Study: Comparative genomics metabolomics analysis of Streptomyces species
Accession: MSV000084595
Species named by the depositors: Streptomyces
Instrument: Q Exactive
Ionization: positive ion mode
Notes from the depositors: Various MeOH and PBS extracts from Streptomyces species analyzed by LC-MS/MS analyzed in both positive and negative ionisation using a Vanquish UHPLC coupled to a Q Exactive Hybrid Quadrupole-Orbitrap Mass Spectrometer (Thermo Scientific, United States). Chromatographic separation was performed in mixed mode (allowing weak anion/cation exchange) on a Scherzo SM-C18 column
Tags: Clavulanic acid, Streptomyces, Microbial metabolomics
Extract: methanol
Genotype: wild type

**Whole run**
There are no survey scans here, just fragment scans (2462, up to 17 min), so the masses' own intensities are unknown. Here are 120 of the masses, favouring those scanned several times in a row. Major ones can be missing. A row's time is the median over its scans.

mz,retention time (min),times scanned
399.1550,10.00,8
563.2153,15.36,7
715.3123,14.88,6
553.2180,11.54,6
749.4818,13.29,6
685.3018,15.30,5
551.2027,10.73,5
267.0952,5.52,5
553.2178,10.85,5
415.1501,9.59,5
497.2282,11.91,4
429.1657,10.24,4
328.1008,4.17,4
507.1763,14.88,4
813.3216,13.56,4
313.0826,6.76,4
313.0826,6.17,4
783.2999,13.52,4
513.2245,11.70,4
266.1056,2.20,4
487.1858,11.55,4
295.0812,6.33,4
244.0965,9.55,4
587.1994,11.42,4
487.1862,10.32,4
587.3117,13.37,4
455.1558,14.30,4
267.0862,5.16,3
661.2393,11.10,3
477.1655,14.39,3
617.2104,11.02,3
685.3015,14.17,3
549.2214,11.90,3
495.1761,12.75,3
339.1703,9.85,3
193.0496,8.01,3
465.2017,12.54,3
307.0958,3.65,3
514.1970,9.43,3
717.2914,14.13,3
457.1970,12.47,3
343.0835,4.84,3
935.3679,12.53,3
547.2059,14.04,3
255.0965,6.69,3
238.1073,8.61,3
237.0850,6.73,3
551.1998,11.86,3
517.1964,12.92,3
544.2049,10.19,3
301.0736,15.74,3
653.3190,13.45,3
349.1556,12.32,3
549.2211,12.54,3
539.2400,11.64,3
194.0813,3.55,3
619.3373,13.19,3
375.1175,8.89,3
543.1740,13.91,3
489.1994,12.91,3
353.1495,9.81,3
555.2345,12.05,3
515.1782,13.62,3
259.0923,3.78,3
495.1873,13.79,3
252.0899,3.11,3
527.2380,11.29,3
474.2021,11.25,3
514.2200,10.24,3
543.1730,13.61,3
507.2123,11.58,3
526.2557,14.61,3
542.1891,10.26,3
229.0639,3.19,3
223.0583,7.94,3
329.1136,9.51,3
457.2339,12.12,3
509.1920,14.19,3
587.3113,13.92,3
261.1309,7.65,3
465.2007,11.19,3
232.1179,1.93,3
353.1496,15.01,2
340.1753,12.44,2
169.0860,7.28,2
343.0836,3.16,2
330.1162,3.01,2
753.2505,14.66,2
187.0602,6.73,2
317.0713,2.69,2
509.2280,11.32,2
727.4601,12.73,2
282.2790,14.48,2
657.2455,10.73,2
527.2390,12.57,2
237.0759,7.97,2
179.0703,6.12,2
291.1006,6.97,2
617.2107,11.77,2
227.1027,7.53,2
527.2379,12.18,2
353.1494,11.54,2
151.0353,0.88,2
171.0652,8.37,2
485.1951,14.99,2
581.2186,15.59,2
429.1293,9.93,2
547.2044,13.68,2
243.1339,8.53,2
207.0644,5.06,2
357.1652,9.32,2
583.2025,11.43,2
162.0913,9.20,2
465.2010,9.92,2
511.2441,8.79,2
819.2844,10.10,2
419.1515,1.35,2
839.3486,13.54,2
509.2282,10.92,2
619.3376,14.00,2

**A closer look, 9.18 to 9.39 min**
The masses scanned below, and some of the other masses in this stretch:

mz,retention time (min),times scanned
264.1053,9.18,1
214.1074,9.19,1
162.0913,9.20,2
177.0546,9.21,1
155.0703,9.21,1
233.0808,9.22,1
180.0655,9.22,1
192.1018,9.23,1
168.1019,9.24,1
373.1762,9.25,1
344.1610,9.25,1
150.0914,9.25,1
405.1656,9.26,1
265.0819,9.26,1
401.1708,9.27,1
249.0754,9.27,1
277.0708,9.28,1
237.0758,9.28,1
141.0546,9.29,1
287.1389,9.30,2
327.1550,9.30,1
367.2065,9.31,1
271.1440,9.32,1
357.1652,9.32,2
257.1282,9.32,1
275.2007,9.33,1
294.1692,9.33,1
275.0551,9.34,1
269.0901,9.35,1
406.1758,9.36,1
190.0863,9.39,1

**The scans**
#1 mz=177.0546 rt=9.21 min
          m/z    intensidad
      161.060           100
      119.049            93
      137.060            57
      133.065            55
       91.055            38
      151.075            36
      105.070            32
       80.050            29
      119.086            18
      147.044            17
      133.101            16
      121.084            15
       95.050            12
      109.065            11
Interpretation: Mass differences fit CH2O to 147.044, CO2 to 133.065, C3H2O3 to 91.055. Ion formula C10H9O3+; adduct and structure open. Estimated probability 1.00.

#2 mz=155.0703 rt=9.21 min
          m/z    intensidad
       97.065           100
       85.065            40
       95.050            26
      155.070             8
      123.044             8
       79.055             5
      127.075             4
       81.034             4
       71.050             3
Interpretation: Mass differences fit C2H4O2 to 95.050. Ion formula C8H11O3+; adduct and structure open. A better scan would help confirm this. Estimated probability 0.97.

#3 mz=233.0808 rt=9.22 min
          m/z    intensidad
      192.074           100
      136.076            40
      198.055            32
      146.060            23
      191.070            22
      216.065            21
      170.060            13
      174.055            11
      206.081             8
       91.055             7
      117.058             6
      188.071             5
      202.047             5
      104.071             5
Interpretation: Mass differences fit C2H2O to 191.070. Best ion formula, uncertain: C13H13O4+. May be an in-source fragment. Some main peaks are unassigned, so the spectrum may be mixed.

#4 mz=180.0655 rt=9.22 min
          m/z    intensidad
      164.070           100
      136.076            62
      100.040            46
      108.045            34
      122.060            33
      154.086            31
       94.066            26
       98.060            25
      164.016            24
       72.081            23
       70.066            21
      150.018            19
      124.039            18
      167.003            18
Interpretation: Mass differences fit CO2 to 136.076, C3H2O3 to 94.066. Ion formula C9H10NO3+; adduct and structure open. Estimated probability 0.99.

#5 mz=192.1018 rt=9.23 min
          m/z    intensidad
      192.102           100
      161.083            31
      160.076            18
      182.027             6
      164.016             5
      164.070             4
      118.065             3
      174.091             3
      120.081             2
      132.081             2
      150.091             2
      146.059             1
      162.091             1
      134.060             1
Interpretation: Ion formula C11H14NO2+; adduct and structure open. Estimated probability 0.97.

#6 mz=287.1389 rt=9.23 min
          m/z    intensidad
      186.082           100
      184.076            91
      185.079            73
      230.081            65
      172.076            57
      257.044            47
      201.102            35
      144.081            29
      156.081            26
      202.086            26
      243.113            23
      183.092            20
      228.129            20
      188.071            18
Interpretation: Small ions: 172.076 C11H10NO+, 156.081 C11H10N+, 144.081 C10H10N+. No confident formula. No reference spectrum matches.

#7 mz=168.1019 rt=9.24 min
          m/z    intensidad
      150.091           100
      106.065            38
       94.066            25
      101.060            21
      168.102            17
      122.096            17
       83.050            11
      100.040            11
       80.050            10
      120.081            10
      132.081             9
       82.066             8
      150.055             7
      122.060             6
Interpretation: Ion C9H14NO2+, likely [M+H]+ of C9H13NO2; structure open. Estimated probability 0.93.
Ranked candidates for C9H13NO2 [M+H]+:
- 5-pyrrol-1-ylpentanoic acid, O=C(O)CCCCn1cccc1: 26%
- other: 74%

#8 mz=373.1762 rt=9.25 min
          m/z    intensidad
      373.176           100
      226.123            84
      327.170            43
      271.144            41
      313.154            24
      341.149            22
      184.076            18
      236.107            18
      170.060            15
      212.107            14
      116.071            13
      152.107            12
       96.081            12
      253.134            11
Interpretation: Best ion formula, uncertain: C20H25N2O5+. Estimated probability 0.69.

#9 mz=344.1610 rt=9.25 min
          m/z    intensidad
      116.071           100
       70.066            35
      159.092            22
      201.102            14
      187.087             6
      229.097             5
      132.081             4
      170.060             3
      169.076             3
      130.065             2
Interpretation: Ion C18H22N3O4+, likely [M+H]+ of C18H21N3O4; structure open. Estimated probability 1.00. Class: Carboxylic acids and derivatives.
Ranked candidates for C18H21N3O4 [M+H]+:
- CC(=O)NC(Cc1c[nH]c2ccccc12)C(=O)N1CCCC1C(=O)O (in silico): 22%
- other: 78%

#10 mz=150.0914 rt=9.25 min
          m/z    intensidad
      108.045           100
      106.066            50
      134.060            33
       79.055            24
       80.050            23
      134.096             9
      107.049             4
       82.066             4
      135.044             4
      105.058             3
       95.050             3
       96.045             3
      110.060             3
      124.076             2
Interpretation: Appears at about the same time as scan 7, and together they fit one molecule, C9H13NO2, as [M+H]+ there and [M+H-H2O]+ here. That would make the ion C9H12NO+.
Ranked candidates for C9H13NO2 [M+H-H2O]+:
- Deoxyepinephrine, CNCCc1ccc(O)c(O)c1: 12%
- other: 88%

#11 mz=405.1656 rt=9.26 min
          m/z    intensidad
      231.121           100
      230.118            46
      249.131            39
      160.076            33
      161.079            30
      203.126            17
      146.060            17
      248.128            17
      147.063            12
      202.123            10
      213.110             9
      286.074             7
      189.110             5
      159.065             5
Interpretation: Small ions: 160.076 C10H10NO+, 146.060 C9H8NO+. No confident formula. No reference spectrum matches.

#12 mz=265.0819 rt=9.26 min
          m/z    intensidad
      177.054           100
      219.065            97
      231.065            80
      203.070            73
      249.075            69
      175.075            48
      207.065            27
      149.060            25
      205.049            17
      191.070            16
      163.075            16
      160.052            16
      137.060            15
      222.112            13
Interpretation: Best ion formula, uncertain: C12H13N2O5+.

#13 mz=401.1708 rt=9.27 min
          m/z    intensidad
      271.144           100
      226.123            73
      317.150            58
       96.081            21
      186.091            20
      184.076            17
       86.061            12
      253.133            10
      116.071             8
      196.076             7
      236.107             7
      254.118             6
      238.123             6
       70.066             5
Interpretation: Ion formula C21H25N2O6+; adduct and structure open. Estimated probability 0.97.

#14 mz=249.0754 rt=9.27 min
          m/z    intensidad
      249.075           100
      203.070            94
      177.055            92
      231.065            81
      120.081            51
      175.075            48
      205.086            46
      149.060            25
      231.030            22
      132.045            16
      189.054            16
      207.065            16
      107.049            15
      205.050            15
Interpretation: Mass differences fit H2O to 231.065, CO2 to 205.086, CH2O2 to 203.070, C2H2O3 to 175.075. Small ions: 107.049 C7H7O+. No confident formula. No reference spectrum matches.

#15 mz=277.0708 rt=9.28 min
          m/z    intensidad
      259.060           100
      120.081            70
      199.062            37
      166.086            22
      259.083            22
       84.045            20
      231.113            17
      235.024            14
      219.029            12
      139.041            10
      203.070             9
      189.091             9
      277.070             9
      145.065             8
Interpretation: Mass differences fit H2O to 259.060, C3H6 to 235.024. Small ions: 145.065 C10H9O+, 84.045 C4H6NO+. No confident formula. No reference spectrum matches.

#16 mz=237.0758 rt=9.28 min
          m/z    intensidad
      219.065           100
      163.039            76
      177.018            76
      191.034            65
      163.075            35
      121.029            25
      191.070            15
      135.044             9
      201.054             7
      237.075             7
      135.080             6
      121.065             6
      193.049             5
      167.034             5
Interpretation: Mass differences fit H2O to 219.065, CH2O2 to 191.070, C2H6O to 191.034, C2H2O3 to 163.075. Tentatively Orthosporin, CC(O)Cc1cc2cc(O)cc(O)c2c(=O)o1 (C12H12O5, [M+H]+). Estimated probability 0.66. Class: Isocoumarins and derivatives.
Ranked candidates for C12H12O5 [M+H]+:
- Orthosporin, CC(O)Cc1cc2cc(O)cc(O)c2c(=O)o1: 66%
- other: 34%

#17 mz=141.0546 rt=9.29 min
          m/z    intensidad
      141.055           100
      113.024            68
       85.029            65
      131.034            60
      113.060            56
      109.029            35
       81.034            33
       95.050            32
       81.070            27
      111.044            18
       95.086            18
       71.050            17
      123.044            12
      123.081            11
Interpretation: Ion formula C7H9O3+; adduct and structure open. Estimated probability 0.99.

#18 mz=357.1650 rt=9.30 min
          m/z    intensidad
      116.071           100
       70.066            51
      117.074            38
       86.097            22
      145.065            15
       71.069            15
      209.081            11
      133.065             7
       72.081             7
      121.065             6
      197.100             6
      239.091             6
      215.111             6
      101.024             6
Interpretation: Ion C16H25N2O7+, likely [M+H]+ of C16H24N2O7; structure open. Estimated probability 0.94.

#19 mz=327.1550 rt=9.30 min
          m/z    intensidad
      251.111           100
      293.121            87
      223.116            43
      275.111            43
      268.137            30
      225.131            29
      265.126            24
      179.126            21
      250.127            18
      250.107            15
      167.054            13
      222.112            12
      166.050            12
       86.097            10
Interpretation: Small ions: 166.050 C8H8NO3+, 86.097 C5H12N+. No confident formula. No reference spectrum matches.

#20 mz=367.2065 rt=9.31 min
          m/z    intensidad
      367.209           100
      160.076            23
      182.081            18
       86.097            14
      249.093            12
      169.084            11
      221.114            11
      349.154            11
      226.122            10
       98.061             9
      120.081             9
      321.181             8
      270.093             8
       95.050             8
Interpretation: Small ions: 160.076 C10H10NO+, 120.081 C8H10N+, 98.061 C5H8NO+, 95.050 C6H7O+, 86.097 C5H12N+. No confident formula. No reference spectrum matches.

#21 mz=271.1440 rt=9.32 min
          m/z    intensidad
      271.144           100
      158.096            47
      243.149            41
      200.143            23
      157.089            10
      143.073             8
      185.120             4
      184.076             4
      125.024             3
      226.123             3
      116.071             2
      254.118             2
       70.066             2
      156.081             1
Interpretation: Ion formula C16H19N2O2+; adduct and structure open. Estimated probability 1.00. Class: Indoles and derivatives.

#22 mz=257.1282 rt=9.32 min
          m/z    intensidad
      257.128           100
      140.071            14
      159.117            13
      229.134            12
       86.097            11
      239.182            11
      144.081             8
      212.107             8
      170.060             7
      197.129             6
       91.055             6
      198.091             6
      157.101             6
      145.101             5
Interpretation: Mass differences fit CO to 229.134, CH3NO to 212.107. Ion formula C15H17N2O2+; adduct and structure open. Estimated probability 0.97. Class: Carboxylic acids and derivatives. A better scan would help confirm this.

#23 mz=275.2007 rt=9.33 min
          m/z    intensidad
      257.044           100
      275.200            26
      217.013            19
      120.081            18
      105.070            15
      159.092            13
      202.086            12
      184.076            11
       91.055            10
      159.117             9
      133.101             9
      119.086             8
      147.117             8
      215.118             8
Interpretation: Small ions: 147.117 C11H15+, 133.101 C10H13+, 119.086 C9H11+, 105.070 C8H9+, 91.055 C7H7+. No confident formula. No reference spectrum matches.

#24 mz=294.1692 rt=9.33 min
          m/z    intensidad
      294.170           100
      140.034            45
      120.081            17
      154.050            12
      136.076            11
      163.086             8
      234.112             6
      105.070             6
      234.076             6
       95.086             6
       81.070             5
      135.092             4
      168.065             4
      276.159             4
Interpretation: Best ion formula, uncertain: C16H24NO4+. A better scan would help confirm this. Estimated probability 0.61.

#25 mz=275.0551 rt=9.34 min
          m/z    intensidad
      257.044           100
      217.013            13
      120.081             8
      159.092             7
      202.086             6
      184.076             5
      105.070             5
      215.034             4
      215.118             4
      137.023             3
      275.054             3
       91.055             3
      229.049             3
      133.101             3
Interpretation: Mass differences fit H2O to 257.044. Ion C14H11O6+, likely [M+H]+ of C14H10O6; structure open. Estimated probability 0.82.

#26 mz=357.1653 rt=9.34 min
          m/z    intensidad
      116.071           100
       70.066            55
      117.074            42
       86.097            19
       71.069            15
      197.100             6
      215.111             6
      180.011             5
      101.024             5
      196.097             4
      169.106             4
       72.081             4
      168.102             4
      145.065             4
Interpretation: Ion C16H25N2O7+, likely [M+H]+ of C16H24N2O7; structure open. Estimated probability 0.95.

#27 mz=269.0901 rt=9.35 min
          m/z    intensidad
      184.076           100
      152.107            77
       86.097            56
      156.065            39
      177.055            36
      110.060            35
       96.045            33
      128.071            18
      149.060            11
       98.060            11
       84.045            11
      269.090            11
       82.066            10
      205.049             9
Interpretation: Mass differences fit C2H8NO4P to 128.071. Small ions: 128.071 C6H10NO2+, 110.060 C6H8NO+, 98.060 C5H8NO+, 96.045 C5H6NO+, 86.097 C5H12N+. No confident formula. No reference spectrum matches.

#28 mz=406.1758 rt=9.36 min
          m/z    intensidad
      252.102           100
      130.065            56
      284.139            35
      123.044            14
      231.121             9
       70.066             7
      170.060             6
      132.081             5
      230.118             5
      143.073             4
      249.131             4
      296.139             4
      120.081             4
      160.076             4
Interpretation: Small ions: 132.081 C9H10N+, 130.065 C9H8N+, 123.044 C7H7O2+. Tentative formulas, best first: C23H24N3O4+, score 0.74. Top candidate: [M+H]+ of C23H23N3O4. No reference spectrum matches.

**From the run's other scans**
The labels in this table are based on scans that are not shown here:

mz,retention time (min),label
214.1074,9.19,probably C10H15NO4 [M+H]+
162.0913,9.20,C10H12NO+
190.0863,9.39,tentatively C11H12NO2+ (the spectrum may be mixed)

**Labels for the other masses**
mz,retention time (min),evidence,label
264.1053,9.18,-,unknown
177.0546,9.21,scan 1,C10H9O3+
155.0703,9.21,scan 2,probably C8H11O3+
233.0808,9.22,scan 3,tentatively C13H13O4+ (the spectrum may be mixed)
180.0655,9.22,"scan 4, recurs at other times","C9H10NO3+ (perhaps background, or a peak's tail)"
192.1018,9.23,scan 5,C11H14NO2+
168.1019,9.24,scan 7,probably C9H13NO2 [M+H]+
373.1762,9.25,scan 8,tentatively C20H25N2O5+
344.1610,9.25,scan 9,probably C18H21N3O4 [M+H]+
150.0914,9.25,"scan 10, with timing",probably [M+H-H2O]+ of the molecule that gives 168.1019 (C9H13NO2)
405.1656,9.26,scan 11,unknown
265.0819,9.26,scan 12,tentatively C12H13N2O5+
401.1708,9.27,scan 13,C21H25N2O6+
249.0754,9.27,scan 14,unknown
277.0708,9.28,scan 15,unknown
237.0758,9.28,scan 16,"tentatively Orthosporin, C12H12O5 [M+H]+"
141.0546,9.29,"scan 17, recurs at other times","C7H9O3+ (perhaps background, or a peak's tail)"
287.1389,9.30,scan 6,unknown
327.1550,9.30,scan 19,unknown
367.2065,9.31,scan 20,unknown
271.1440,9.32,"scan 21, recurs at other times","C16H19N2O2+ (perhaps background, or a peak's tail)"
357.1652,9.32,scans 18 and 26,probably C16H24N2O7 [M+H]+
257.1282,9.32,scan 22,probably C15H17N2O2+
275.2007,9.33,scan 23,unknown
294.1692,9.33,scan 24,tentatively C16H24NO4+
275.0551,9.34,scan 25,probably C14H10O6 [M+H]+
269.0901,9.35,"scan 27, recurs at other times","unknown (perhaps background, or a peak's tail)"
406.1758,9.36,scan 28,unknown

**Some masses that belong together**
- At 9.24 min, 2 masses probably come from one molecule, C9H13NO2: 168.1019 [M+H]+ and 150.0914 [M+H-H2O]+.